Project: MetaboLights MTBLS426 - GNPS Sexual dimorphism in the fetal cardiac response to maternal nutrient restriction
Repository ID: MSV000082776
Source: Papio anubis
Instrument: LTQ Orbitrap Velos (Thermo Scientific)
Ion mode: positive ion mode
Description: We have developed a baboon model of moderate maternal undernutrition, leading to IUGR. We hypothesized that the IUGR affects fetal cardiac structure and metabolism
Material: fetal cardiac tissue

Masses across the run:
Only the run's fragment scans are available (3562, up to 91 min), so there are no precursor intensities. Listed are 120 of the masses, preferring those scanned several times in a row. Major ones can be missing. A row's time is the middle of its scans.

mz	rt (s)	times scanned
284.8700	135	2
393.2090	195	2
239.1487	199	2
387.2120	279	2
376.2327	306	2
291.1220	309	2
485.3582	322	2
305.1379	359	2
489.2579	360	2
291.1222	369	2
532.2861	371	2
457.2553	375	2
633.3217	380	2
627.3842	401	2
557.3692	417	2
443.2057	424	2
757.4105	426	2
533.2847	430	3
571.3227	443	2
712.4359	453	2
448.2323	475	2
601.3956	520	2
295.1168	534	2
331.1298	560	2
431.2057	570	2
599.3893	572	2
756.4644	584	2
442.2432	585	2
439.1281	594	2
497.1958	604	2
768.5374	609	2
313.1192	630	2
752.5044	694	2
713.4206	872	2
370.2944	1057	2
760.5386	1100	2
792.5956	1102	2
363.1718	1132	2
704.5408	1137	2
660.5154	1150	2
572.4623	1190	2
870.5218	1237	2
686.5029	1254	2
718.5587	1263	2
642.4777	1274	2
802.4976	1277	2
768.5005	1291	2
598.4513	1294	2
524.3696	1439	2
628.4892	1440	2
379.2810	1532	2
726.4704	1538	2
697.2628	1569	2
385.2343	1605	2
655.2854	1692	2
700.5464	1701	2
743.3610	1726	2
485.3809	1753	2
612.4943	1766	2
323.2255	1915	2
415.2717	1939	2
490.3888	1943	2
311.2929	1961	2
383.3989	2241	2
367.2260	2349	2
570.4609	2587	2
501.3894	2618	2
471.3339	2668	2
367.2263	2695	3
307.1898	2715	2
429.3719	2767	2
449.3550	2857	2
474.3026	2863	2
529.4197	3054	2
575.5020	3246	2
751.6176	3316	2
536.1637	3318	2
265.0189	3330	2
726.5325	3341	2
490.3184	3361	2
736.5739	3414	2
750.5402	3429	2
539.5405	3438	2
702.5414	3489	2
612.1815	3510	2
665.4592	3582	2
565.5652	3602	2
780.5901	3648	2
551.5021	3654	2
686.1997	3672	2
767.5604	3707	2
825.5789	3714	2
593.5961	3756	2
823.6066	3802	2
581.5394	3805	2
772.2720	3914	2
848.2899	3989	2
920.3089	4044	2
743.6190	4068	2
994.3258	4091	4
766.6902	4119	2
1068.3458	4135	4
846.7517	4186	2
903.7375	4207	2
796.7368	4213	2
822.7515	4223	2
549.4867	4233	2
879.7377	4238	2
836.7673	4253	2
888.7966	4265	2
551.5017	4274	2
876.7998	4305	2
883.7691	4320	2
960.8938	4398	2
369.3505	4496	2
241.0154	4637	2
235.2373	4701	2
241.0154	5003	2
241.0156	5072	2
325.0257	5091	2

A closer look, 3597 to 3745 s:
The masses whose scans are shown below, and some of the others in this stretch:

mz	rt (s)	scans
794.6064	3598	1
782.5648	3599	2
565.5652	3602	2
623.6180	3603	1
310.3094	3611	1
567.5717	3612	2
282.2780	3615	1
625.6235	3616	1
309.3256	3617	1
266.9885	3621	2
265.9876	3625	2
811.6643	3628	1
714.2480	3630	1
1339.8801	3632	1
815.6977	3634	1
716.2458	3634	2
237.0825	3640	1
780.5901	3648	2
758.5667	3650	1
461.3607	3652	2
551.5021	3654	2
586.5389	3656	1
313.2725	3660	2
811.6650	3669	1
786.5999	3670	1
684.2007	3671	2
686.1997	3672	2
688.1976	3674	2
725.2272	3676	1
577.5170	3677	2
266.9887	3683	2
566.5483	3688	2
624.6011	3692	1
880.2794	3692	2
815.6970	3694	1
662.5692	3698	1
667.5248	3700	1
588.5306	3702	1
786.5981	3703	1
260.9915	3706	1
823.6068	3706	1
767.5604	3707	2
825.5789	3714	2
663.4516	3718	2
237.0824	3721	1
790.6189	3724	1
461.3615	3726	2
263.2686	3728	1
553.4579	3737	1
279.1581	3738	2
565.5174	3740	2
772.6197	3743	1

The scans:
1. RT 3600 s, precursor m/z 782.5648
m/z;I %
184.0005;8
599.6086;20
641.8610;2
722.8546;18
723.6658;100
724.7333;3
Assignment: Ion formula probably C44H81NO8P+. Some main peaks are unassigned, so the spectrum may be mixed.

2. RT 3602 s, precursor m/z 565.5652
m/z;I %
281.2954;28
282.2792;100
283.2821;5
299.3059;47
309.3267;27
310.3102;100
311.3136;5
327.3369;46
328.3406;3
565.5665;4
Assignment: Ion formula C36H73N2O2+; adduct and structure open.
Assigned peaks:
  m/z 281.2954 C18H37N2+
  m/z 282.2792 C18H36NO+
  m/z 299.3059 C18H39N2O+
  m/z 309.3267 C20H41N2+
  m/z 310.3102 C20H40NO+
  m/z 327.3369 C20H43N2O+
  m/z 565.5665 precursor

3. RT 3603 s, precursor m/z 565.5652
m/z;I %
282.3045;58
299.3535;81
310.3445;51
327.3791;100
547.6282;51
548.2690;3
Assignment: Ion formula C36H73N2O2+; adduct and structure open. A better scan would help confirm this. Some main peaks are unassigned, so the spectrum may be mixed.

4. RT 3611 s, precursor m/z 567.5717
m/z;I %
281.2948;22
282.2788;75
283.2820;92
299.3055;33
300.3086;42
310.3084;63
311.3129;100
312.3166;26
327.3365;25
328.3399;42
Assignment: Ion formula C36H73N2O2+; adduct and structure open. What was isolated is the M+2 isotope of that ion.

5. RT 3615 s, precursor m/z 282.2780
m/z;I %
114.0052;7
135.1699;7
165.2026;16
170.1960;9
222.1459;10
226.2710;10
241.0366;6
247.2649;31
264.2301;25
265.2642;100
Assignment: Ion formula probably C18H36NO+. Some main peaks are unassigned, so the spectrum may be mixed.

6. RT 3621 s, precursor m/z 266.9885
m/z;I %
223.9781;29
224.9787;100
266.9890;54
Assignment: Likely inorganic or metal-containing ion.

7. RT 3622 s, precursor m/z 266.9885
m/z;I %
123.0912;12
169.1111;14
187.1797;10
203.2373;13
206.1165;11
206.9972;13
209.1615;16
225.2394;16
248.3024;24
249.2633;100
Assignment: Likely inorganic or metal-containing ion. A better scan would help confirm this.

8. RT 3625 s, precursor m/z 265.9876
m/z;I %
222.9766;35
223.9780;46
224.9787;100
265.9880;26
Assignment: Likely inorganic or metal-containing ion.

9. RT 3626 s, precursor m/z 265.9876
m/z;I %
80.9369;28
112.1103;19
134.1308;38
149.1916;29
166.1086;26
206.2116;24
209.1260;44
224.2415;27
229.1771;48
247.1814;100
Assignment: Likely inorganic or metal-containing ion. A better scan would help confirm this.

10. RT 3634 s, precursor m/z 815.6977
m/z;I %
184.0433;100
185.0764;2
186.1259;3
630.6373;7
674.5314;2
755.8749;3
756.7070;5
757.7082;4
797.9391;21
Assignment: Ion formula probably C47H96N2O6P+.

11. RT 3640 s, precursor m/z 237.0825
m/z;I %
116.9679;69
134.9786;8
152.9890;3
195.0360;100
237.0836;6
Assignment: Likely inorganic or metal-containing ion.

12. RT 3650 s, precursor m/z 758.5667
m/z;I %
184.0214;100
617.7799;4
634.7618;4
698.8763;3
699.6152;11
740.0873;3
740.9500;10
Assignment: Ion formula probably C42H81NO8P+.

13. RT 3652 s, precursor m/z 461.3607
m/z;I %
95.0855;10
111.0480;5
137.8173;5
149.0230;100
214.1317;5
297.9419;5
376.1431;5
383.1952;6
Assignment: Ion formula probably C29H49O4+. Likely class: Benzene and substituted derivatives.
Assigned peaks:
  m/z 95.0855 C7H11+
  m/z 149.0230 C8H5O3+
Ranked candidates for C29H48O4 [M+H]+:
  20% 1-O-decyl 2-O-undecyl benzene-1,2-dicarboxylate, CCCCCCCCCCCOC(=O)c1ccccc1C(=O)OCCCCCCCCCC
  6% 1-O-decyl 2-O-(9-methyldecyl) benzene-1,2-dicarboxylate, CCCCCCCCCCOC(=O)c1ccccc1C(=O)OCCCCCCCCC(C)C
  4% 1-O-hexadecyl 2-O-(3-methylbutyl) benzene-1,2-dicarboxylate, CCCCCCCCCCCCCCCCOC(=O)c1ccccc1C(=O)OCCC(C)C
  4% CCCCCCCCCCCCCCOC(=O)c1ccccc1C(=O)OC(C)CCC(C)C
  3% 2-O-(8-methylnonyl) 1-O-undecyl benzene-1,2-dicarboxylate, CCCCCCCCCCCOC(=O)c1ccccc1C(=O)OCCCCCCCC(C)C
  63% other

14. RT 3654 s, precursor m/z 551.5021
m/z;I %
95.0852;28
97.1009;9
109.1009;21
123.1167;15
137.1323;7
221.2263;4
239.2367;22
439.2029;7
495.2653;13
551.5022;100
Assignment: Ion formula C35H67O4+; adduct and structure open.
Assigned peaks:
  m/z 95.0852 C7H11+
  m/z 97.1009 C7H13+
  m/z 109.1009 C8H13+
  m/z 123.1167 C9H15+
  m/z 137.1323 C10H17+
  m/z 221.2263 C16H29+
  m/z 239.2367 C16H31O+
  m/z 551.5022 precursor

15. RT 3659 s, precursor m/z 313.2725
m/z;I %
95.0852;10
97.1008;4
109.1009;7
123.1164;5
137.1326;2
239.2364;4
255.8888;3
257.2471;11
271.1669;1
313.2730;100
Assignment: Likely the lipid MG 16:0 (C19H38O4, [M+H-H2O]+).
Assigned peaks:
  m/z 95.0852 C7H11+
  m/z 97.1008 C7H13+
  m/z 109.1009 C8H13+
  m/z 123.1164 C9H15+
  m/z 137.1326 C10H17+
  m/z 239.2364 C16H31O+ (C3H6O2 lost)
  m/z 257.2471 C16H33O2+ (C3H4O lost)
  m/z 313.2730 precursor

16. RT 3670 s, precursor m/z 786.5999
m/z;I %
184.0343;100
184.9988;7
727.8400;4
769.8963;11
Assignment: Ion formula probably C44H85NO8P+.

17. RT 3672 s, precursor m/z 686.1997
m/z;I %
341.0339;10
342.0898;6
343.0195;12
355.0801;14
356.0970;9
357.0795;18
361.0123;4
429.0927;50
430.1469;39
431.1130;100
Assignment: Likely siloxane background ion. A better scan would help confirm this.

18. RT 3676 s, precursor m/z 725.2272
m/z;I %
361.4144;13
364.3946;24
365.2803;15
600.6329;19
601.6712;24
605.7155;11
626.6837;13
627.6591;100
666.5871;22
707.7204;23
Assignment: Ion formula probably C33H41O18+. Some main peaks are unassigned, so the spectrum may be mixed.

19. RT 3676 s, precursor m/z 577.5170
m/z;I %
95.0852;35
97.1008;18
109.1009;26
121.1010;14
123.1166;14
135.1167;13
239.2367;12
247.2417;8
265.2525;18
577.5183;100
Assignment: Ion formula C37H69O4+; adduct and structure open.
Assigned peaks:
  m/z 95.0852 C7H11+
  m/z 97.1008 C7H13+
  m/z 109.1009 C8H13+
  m/z 121.1010 C9H13+
  m/z 123.1166 C9H15+
  m/z 135.1167 C10H15+
  m/z 239.2367 C16H31O+
  m/z 247.2417 C18H31+
  m/z 265.2525 C18H33O+
  m/z 577.5183 precursor

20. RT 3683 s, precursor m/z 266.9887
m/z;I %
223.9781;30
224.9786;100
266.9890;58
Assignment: Likely inorganic or metal-containing ion.

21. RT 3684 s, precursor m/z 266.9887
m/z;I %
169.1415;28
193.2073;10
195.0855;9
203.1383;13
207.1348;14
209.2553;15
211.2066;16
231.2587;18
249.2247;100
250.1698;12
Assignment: Likely inorganic or metal-containing ion. A better scan would help confirm this.

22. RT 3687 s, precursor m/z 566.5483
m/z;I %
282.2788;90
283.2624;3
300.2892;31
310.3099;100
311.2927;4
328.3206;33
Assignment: Ion C36H72NO3+, likely [M+H]+ of C36H71NO3; structure open. Likely class: Fatty Acyls.
Assigned peaks:
  m/z 282.2788 C18H36NO+
  m/z 300.2892 C18H38NO2+
  m/z 310.3099 C20H40NO+
  m/z 328.3206 C20H42NO2+
Ranked candidates for C36H71NO3 [M+H]+:
  6% N-hexadecanoyl-N-(2-hydroxyethyl)octadecanamide, CCCCCCCCCCCCCCCCCC(=O)N(CCO)C(=O)CCCCCCCCCCCCCCC
  3% CCCCCCCCCCCCCCCCCC(=O)NCCOC(=O)CCCCCCCCCCCCCCC (in silico)
  3% CCCCCCCCCCCCCCCCCC(=O)OCCNC(=O)CCCCCCCCCCCCCCC (in silico)
  88% other

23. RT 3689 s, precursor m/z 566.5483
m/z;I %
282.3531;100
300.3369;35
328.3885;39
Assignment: Ion formula C36H72NO3+; adduct and structure open. A better scan would help confirm this. Some main peaks are unassigned, so the spectrum may be mixed.

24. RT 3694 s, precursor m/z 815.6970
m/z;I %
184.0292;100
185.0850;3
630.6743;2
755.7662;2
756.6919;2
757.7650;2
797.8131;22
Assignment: Ion formula probably C47H96N2O6P+.

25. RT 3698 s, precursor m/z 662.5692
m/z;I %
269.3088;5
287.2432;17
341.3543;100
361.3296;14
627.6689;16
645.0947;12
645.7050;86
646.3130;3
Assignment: Ion formula C41H76NO5+; adduct and structure open. A better scan would help confirm this. Some main peaks are unassigned, so the spectrum may be mixed.

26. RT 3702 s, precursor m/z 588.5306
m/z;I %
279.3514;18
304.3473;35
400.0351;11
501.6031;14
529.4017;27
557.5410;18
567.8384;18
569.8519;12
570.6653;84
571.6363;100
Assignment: Likely inorganic or metal-containing ion.

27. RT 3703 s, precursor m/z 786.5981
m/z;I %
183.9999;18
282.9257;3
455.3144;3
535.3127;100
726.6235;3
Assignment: Ion formula probably C44H85NO8P+. Some main peaks are unassigned, so the spectrum may be mixed.

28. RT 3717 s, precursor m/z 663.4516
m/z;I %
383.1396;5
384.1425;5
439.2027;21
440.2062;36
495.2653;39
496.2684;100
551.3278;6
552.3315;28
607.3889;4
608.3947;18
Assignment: [M+H]+ of C42H63O4P; best candidate, uncertain: Tris(2,4-di-tert-butylphenyl)phosphate, CC(C)(C)c1ccc(OP(=O)(Oc2ccc(C(C)(C)C)cc2C(C)(C)C)Oc2ccc(C(C)(C)C)cc2C(C)(C)C)c(C(C)(C)C)c1. Some main peaks are unassigned, so the spectrum may be mixed.

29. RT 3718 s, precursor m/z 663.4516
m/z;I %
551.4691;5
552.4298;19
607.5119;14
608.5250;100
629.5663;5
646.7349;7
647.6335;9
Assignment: Ion formula C42H64O4P+; adduct and structure open. A better scan would help confirm this. Some main peaks are unassigned, so the spectrum may be mixed.

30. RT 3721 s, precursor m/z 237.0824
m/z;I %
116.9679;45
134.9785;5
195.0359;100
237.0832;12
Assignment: Likely inorganic or metal-containing ion.

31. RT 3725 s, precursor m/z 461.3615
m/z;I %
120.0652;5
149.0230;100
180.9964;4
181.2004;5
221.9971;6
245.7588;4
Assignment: Ion formula probably C29H49O4+. Likely class: Benzene and substituted derivatives.
Assigned peaks:
  m/z 149.0230 C8H5O3+
Ranked candidates for C29H48O4 [M+H]+:
  27% 1-O-decyl 2-O-undecyl benzene-1,2-dicarboxylate, CCCCCCCCCCCOC(=O)c1ccccc1C(=O)OCCCCCCCCCC
  8% 1-O-decyl 2-O-(9-methyldecyl) benzene-1,2-dicarboxylate, CCCCCCCCCCOC(=O)c1ccccc1C(=O)OCCCCCCCCC(C)C
  5% 2-O-(8-methylnonyl) 1-O-undecyl benzene-1,2-dicarboxylate, CCCCCCCCCCCOC(=O)c1ccccc1C(=O)OCCCCCCCC(C)C
  60% other

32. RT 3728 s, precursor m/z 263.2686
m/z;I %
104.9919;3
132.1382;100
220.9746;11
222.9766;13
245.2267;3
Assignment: Ion formula probably C14H35N2O2+.
Assigned peaks:
  m/z 132.1382 C7H18NO+

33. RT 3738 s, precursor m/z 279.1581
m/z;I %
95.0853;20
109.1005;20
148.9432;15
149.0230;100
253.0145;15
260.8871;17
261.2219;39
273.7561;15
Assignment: Small ions: 109.1005 C8H13+, 95.0853 C7H11+. No formula scored well. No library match.

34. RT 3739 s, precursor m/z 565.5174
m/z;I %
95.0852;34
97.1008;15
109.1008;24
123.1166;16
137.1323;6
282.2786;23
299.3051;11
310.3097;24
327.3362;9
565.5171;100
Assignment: Ion formula probably C36H69O4+.
Assigned peaks:
  m/z 95.0852 C7H11+
  m/z 97.1008 C7H13+
  m/z 109.1008 C8H13+
  m/z 123.1166 C9H15+
  m/z 137.1323 C10H17+
  m/z 565.5171 precursor

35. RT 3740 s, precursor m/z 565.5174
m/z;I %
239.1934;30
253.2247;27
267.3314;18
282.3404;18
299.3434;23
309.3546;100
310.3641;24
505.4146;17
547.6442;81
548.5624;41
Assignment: Ion formula probably C36H69O4+. A better scan would help confirm this. Some main peaks are unassigned, so the spectrum may be mixed.

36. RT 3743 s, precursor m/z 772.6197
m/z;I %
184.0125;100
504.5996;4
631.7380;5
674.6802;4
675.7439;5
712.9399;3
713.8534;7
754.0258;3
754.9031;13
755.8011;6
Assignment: Tentatively the lipid PC 36:0 (C44H88NO8P, [M+H-H2O]+).

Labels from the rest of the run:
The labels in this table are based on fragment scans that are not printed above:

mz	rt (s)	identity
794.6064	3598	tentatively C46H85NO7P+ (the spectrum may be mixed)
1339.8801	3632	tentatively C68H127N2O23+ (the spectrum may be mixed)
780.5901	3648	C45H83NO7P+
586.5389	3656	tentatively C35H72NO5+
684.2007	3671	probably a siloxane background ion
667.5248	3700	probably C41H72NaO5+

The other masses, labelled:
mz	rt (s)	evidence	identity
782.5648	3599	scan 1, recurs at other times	tentatively C44H81NO8P+ (the spectrum may be mixed) (perhaps background, or a peak's tail)
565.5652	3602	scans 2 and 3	C36H73N2O2+
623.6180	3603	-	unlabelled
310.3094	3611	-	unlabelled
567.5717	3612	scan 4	perhaps an isotope peak of C36H73N2O2+
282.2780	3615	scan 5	tentatively C18H36NO+ (the spectrum may be mixed)
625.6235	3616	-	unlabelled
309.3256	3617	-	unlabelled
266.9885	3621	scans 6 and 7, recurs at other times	probably an inorganic or metal-containing ion (perhaps background, or a peak's tail)
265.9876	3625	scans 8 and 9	probably an inorganic or metal-containing ion
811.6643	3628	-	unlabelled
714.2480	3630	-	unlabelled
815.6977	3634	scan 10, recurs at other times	tentatively C47H96N2O6P+ (perhaps background, or a peak's tail)
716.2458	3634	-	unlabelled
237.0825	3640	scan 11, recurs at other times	probably an inorganic or metal-containing ion (perhaps background, or a peak's tail)
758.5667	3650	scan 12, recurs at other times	tentatively C42H81NO8P+ (perhaps background, or a peak's tail)
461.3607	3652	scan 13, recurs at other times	tentatively C29H49O4+ (perhaps background, or a peak's tail)
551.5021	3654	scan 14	C35H67O4+
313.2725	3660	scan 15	likely MG 16:0, C19H38O4 [M+H-H2O]+
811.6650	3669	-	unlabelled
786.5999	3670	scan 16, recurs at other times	tentatively C44H85NO8P+ (perhaps background, or a peak's tail)
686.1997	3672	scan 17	probably a siloxane background ion
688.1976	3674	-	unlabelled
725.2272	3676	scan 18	tentatively C33H41O18+ (the spectrum may be mixed)
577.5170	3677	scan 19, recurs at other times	C37H69O4+ (perhaps background, or a peak's tail)
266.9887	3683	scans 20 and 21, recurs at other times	probably an inorganic or metal-containing ion (perhaps background, or a peak's tail)
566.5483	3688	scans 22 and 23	probably C36H71NO3 [M+H]+
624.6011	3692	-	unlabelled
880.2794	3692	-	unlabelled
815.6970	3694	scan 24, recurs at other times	tentatively C47H96N2O6P+ (perhaps background, or a peak's tail)
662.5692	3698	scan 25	probably C41H76NO5+ (the spectrum may be mixed)
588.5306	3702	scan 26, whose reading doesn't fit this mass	unlabelled
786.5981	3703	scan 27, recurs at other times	tentatively C44H85NO8P+ (the spectrum may be mixed) (perhaps background, or a peak's tail)
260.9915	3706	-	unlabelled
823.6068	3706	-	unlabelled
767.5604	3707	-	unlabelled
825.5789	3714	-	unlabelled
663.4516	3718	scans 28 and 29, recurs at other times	tentatively Tris(2,4-di-tert-butylphenyl)phosphate, C42H63O4P [M+H]+ (the spectrum may be mixed), usually a lab contaminant (perhaps background, or a peak's tail)
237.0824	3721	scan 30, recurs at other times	probably an inorganic or metal-containing ion (perhaps background, or a peak's tail)
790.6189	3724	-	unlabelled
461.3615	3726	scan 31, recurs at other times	tentatively C29H49O4+ (perhaps background, or a peak's tail)
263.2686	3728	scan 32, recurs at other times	tentatively C14H35N2O2+ (perhaps background, or a peak's tail)
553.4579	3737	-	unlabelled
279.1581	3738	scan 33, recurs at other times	unlabelled (perhaps background, or a peak's tail)
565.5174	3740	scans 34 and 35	tentatively C36H69O4+
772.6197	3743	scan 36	tentatively PC 36:0, C44H88NO8P [M+H-H2O]+